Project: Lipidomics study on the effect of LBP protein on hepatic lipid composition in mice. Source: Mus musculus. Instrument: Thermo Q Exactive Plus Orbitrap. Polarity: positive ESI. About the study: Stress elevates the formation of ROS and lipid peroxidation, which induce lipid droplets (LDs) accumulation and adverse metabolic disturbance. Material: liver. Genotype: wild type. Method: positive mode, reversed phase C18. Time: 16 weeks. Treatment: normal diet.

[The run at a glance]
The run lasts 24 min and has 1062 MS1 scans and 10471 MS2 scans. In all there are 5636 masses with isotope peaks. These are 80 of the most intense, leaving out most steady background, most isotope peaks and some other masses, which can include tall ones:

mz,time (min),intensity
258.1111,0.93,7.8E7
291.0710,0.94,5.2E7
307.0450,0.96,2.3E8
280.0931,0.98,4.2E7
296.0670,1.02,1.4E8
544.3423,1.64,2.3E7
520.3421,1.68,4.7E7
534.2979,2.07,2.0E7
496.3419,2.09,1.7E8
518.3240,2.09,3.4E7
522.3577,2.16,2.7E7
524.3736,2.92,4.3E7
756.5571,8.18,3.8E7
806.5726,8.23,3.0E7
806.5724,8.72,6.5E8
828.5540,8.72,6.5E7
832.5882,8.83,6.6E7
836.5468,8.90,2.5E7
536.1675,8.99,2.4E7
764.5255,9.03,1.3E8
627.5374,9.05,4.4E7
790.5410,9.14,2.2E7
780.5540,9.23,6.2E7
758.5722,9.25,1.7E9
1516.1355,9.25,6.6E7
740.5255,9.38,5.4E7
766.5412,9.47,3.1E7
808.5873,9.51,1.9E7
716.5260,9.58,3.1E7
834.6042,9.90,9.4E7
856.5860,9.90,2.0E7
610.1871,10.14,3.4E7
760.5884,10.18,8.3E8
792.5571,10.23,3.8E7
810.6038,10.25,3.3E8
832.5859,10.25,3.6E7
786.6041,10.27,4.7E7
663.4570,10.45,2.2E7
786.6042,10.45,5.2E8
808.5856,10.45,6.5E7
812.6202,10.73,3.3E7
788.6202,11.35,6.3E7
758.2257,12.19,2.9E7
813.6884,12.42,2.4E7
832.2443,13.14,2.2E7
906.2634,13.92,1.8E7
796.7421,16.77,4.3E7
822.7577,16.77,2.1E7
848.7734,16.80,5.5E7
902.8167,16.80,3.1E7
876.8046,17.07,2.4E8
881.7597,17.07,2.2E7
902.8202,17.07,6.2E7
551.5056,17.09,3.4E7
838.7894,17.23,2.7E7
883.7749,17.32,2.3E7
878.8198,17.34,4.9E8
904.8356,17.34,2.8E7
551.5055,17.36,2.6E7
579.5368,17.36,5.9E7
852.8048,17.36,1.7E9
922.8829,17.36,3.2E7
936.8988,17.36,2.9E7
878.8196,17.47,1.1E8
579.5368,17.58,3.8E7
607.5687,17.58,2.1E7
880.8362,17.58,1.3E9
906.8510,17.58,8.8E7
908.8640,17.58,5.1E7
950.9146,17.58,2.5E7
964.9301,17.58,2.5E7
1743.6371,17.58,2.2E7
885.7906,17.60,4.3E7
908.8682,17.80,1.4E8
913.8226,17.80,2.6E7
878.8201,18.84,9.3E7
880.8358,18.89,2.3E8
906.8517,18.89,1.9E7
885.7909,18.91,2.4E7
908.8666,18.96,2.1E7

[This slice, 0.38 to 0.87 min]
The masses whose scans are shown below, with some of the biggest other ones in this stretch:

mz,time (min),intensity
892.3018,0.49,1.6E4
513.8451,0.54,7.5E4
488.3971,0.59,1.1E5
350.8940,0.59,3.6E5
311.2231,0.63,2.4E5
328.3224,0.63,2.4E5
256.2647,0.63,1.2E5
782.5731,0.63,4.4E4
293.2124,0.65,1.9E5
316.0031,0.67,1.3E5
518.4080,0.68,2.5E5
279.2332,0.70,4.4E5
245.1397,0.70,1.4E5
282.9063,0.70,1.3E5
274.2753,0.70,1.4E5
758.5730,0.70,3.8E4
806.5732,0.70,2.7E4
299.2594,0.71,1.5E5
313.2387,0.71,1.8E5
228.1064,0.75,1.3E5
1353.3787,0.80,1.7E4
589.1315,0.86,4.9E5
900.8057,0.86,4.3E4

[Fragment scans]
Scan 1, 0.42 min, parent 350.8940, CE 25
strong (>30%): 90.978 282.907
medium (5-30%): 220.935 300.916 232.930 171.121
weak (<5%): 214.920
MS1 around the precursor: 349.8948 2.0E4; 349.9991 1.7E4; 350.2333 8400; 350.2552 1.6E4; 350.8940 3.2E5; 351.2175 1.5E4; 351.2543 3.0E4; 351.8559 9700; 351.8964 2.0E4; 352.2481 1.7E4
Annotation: Reads as inorganic or metal-containing ion. Confidence 0.80.

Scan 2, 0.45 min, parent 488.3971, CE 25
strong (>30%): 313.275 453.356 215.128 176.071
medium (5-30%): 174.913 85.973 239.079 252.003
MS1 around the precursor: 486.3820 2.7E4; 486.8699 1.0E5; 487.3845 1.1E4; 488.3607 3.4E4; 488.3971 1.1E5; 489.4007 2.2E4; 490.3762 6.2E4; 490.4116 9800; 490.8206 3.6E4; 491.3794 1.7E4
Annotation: Composition C27H54NO6+; not identified further. A better scan would help confirm this.

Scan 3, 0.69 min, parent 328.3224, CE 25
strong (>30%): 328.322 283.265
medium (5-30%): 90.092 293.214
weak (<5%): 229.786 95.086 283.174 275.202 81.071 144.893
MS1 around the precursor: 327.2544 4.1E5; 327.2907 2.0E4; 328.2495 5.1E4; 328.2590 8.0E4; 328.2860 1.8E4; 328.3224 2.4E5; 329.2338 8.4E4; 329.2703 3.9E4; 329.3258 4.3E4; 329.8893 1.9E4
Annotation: Composition C20H42NO2+; not identified further. Confidence 0.99.
Annotated peaks:
- 328.322 precursor
- 283.265 C18H35O2+ (loss of C2H7N)
- 95.086 C7H11+
- 90.092 C4H12NO+
- 81.071 C6H9+
Chance of each structure for C20H41NO2 [M+H]+:
- 2-(dimethylamino)ethyl hexadecanoate, CCCCCCCCCCCCCCCC(=O)OCCN(C)C: 25%
- 1-(dimethylamino)ethyl hexadecanoate, CCCCCCCCCCCCCCCC(=O)OC(C)N(C)C: 7%
- N-ethyl-N-(2-hydroxyethyl)hexadecanamide, CCCCCCCCCCCCCCCC(=O)N(CC)CCO: 6%
- not listed: 62%

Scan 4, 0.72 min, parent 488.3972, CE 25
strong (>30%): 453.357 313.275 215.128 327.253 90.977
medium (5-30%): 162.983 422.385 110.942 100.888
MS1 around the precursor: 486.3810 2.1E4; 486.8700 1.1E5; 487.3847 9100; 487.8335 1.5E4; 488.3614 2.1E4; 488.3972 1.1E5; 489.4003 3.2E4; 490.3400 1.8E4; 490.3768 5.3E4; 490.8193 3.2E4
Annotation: Composition C27H54NO6+; not identified further. A better scan would help confirm this.

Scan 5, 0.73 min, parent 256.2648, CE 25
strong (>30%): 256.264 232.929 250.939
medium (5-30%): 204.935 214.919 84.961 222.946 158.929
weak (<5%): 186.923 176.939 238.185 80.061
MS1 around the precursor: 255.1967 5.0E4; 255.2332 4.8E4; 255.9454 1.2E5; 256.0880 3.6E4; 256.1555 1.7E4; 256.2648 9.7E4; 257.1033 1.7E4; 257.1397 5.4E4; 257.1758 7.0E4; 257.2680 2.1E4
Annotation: Reads as inorganic or metal-containing ion. Confidence 0.80. The spectrum may be mixed.

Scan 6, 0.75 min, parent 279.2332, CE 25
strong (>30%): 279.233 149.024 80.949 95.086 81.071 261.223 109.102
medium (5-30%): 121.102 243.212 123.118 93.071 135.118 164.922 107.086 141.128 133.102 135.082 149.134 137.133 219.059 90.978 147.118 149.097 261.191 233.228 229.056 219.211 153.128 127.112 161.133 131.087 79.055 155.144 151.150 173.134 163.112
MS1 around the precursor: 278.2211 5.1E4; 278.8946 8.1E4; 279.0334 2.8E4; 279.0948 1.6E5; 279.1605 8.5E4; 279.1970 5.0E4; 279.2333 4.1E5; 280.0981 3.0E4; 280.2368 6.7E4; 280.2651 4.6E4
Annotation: Composition C18H31O2+; not identified further. Confidence 1.00. The spectrum may be mixed.
Annotated peaks:
- 279.233 precursor
- 261.223 C18H29O+ (loss of H2O)
- 243.212 C18H27+ (loss of 2 H2O)
- 233.228 C17H29+ (loss of CH2O2)
- 163.112 C11H15O+ (loss of C7H16O)
- 155.144 C10H19O+ (loss of C8H12O)
- 151.150 C11H19+ (loss of C7H12O2)
- 149.134 C11H17+ (loss of C7H14O2)
- 149.097 C10H13O+ (loss of C8H18O)
- 147.118 C11H15+ (loss of C7H16O2)
- 141.128 C9H17O+ (loss of C9H14O)
- 137.133 C10H17+ (loss of C8H14O2)
- 135.118 C10H15+ (loss of C8H16O2)
- 135.082 C9H11O+ (loss of C9H20O)
- 133.102 C10H13+ (loss of C8H18O2)
- 131.087 C10H11+
- 127.112 C8H15O+ (loss of C10H16O)
- 123.118 C9H15+ (loss of C9H16O2)
- 121.102 C9H13+ (loss of C9H18O2)
- 109.102 C8H13+ (loss of C10H18O2)
- 107.086 C8H11+ (loss of C10H20O2)
- 95.086 C7H11+ (loss of C11H20O2)
- 93.071 C7H9+ (loss of C11H22O2)
- 81.071 C6H9+ (loss of C12H22O2)
- 79.055 C6H7+

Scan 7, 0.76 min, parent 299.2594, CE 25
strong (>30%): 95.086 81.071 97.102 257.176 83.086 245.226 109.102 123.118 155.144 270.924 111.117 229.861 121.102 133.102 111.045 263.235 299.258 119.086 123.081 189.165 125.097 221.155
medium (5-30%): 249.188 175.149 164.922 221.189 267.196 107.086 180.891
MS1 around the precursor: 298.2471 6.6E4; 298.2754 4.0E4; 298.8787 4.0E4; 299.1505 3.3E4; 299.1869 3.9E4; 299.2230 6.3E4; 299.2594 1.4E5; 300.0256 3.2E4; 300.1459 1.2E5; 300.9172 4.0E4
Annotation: Composition C18H35O3+; not identified further. Confidence 1.00.
Annotated peaks:
- 299.258 precursor
- 155.144 C10H19O+ (loss of C8H16O2)
- 133.102 C10H13+
- 125.097 C8H13O+ (loss of C10H22O2)
- 123.118 C9H15+ (loss of C9H20O3)
- 123.081 C8H11O+
- 121.102 C9H13+
- 119.086 C9H11+
- 111.117 C8H15+ (loss of C10H20O3)
- 111.045 C6H7O2+
- 109.102 C8H13+ (loss of C10H22O3)
- 107.086 C8H11+
- 97.102 C7H13+
- 95.086 C7H11+
- 83.086 C6H11+
- 81.071 C6H9+
Chance of each structure for C18H34O3 [M+H]+:
- FA 18:1+1O, CCCCCCCCC1OC1CCCCCCCC(=O)O: 12%
- not listed: 88%

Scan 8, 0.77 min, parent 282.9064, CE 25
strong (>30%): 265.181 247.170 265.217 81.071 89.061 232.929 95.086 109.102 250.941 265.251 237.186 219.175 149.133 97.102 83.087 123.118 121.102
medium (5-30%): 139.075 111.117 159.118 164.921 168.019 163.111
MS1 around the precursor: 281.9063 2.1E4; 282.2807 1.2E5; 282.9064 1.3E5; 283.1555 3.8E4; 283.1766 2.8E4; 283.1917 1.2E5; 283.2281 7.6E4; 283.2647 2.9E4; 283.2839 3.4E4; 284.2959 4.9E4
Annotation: By mass alone: 81.071 C6H9+. The spectrum may be mixed.

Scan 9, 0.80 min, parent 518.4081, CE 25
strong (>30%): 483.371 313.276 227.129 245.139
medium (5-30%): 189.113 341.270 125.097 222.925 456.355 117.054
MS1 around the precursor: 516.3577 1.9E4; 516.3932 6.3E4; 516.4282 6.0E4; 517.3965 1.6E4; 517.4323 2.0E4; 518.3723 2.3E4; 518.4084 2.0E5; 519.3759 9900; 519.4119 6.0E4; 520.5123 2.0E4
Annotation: Best ion formula, uncertain: C28H56NO7+.
Annotated peaks:
- 483.371 C28H51O6+ (loss of H2O + NH3)
- 313.276 C19H37O3+
- 227.129 C12H19O4+
- 189.113 C9H17O4+
- 125.097 C8H13O+

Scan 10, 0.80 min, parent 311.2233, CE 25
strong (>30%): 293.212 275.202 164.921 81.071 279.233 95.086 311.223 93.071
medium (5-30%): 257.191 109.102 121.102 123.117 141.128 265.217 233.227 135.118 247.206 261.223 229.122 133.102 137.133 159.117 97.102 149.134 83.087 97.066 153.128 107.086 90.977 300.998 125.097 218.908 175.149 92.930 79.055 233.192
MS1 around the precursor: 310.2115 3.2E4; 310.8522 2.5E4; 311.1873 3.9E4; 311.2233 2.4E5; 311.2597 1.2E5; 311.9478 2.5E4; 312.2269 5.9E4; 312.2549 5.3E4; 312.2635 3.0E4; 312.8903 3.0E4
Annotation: Composition C18H31O4+; not identified further. Confidence 1.00.
Annotated peaks:
- 311.223 precursor
- 275.202 C18H27O2+ (loss of 2 H2O)
- 233.192 C16H25O+ (loss of C2H6O3)
- 175.149 C13H19+ (loss of C5H12O4)
- 153.128 C10H17O+ (loss of C8H14O3)
- 149.134 C11H17+ (loss of C7H14O4)
- 135.118 C10H15+ (loss of C8H16O4)
- 133.102 C10H13+ (loss of C8H18O4)
- 125.097 C8H13O+ (loss of C10H18O3)
- 123.117 C9H15+ (loss of C9H16O4)
- 121.102 C9H13+ (loss of C9H18O4)
- 109.102 C8H13+
- 107.086 C8H11+
- 97.102 C7H13+
- 97.066 C6H9O+
- 95.086 C7H11+
- 93.071 C7H9+
- 83.087 C6H11+
- 81.071 C6H9+
- 79.055 C6H7+

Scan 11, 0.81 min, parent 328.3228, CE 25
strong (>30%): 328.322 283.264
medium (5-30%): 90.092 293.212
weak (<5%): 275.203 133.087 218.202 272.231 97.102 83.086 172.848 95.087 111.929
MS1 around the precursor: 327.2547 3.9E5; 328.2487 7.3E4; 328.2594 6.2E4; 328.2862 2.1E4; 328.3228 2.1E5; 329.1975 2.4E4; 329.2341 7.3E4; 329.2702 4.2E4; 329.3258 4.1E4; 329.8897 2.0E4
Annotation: Best ion formula, uncertain: C20H42NO2+. This spectrum alone may not be enough to confirm it.

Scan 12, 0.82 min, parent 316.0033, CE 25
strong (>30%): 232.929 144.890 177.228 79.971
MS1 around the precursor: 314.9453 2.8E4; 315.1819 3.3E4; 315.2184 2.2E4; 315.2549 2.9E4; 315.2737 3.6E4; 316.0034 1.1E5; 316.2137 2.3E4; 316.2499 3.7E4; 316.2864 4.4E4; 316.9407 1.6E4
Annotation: Reads as inorganic or metal-containing ion. Confidence 0.65. The spectrum may be mixed.

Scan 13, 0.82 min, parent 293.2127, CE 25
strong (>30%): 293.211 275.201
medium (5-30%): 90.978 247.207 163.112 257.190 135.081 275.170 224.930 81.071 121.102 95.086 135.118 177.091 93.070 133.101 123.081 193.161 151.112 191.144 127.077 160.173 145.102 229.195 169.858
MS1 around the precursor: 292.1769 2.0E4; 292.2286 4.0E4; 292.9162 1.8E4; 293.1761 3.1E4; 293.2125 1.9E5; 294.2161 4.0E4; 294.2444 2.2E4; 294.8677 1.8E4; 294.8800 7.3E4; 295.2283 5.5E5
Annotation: By mass alone: 135.118 C10H15+, 127.077 C7H11O2+, 123.081 C8H11O+, 121.102 C9H13+, 95.086 C7H11+, 93.070 C7H9+, 81.071 C6H9+.

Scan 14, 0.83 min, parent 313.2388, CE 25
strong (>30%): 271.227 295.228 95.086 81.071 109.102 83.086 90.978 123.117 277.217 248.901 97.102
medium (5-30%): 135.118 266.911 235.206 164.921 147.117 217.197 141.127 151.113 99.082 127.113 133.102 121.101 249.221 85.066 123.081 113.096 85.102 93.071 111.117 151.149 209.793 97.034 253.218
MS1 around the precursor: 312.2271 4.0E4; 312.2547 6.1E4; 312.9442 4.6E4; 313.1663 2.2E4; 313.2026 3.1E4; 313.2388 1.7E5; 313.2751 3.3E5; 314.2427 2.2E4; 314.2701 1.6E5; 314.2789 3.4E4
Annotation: Composition C18H33O4+; not identified further. Confidence 0.97. The spectrum may be mixed.
Annotated peaks:
- 253.218 C16H29O2+ (loss of C2H4O2)
- 217.197 C16H25+
- 151.149 C11H19+ (loss of C7H14O4)
- 151.113 C10H15O+ (loss of C8H18O3)
- 147.117 C11H15+
- 135.118 C10H15+ (loss of C8H18O4)
- 133.102 C10H13+
- 127.113 C8H15O+ (loss of C10H18O3)
- 123.117 C9H15+ (loss of C9H18O4)
- 123.081 C8H11O+ (loss of C10H22O3)
- 121.101 C9H13+ (loss of C9H20O4)
- 113.096 C7H13O+
- 111.117 C8H15+
- 109.102 C8H13+
- 99.082 C6H11O+
- 97.102 C7H13+
- 95.086 C7H11+
- 93.071 C7H9+
- 85.102 C6H13+
- 85.066 C5H9O+
- 83.086 C6H11+
- 81.071 C6H9+

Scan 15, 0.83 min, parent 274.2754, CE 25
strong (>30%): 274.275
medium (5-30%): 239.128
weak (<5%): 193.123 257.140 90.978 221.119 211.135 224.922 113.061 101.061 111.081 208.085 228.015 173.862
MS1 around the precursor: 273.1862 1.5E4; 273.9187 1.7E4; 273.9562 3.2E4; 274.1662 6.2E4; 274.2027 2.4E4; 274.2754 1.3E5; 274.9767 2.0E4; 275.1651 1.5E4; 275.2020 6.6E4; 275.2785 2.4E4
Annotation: Best ion formula, uncertain: C16H36NO2+. The spectrum may be mixed.

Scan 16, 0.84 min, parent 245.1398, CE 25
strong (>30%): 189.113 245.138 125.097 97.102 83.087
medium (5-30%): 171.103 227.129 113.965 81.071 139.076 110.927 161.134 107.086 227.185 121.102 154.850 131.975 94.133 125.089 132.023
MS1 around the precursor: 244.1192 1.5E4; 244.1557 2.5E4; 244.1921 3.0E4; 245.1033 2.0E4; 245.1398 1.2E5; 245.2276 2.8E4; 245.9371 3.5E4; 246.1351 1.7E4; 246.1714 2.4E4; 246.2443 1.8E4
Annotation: Losses from the precursor: C6H10O5 to 83.087. By mass alone: 171.103 C9H15O3+, 121.102 C9H13+, 107.086 C8H11+, 97.102 C7H13+, 83.087 C6H11+.

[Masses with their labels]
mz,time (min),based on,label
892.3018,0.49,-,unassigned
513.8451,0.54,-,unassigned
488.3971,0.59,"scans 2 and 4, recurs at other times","probably C27H54NO6+ (perhaps background, or a peak's tail)"
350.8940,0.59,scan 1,probably an inorganic or metal-containing ion
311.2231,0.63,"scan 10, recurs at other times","C18H31O4+ (perhaps background, or a peak's tail)"
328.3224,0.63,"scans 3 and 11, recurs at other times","C20H42NO2+ (perhaps background, or a peak's tail)"
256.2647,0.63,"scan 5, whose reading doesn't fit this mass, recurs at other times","unassigned (perhaps background, or a peak's tail)"
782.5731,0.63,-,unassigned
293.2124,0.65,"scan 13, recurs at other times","unassigned (perhaps background, or a peak's tail)"
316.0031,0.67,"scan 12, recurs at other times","probably an inorganic or metal-containing ion (perhaps background, or a peak's tail)"
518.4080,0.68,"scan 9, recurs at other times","tentatively C28H56NO7+ (perhaps background, or a peak's tail)"
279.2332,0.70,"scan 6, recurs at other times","C18H31O2+ (the spectrum may be mixed) (perhaps background, or a peak's tail)"
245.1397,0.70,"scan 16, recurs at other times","unassigned (perhaps background, or a peak's tail)"
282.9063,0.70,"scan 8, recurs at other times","unassigned (perhaps background, or a peak's tail)"
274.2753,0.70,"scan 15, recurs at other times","tentatively C16H36NO2+ (the spectrum may be mixed) (perhaps background, or a peak's tail)"
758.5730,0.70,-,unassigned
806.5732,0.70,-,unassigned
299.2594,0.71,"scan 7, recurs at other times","C18H35O3+ (perhaps background, or a peak's tail)"
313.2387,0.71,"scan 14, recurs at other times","C18H33O4+ (the spectrum may be mixed) (perhaps background, or a peak's tail)"
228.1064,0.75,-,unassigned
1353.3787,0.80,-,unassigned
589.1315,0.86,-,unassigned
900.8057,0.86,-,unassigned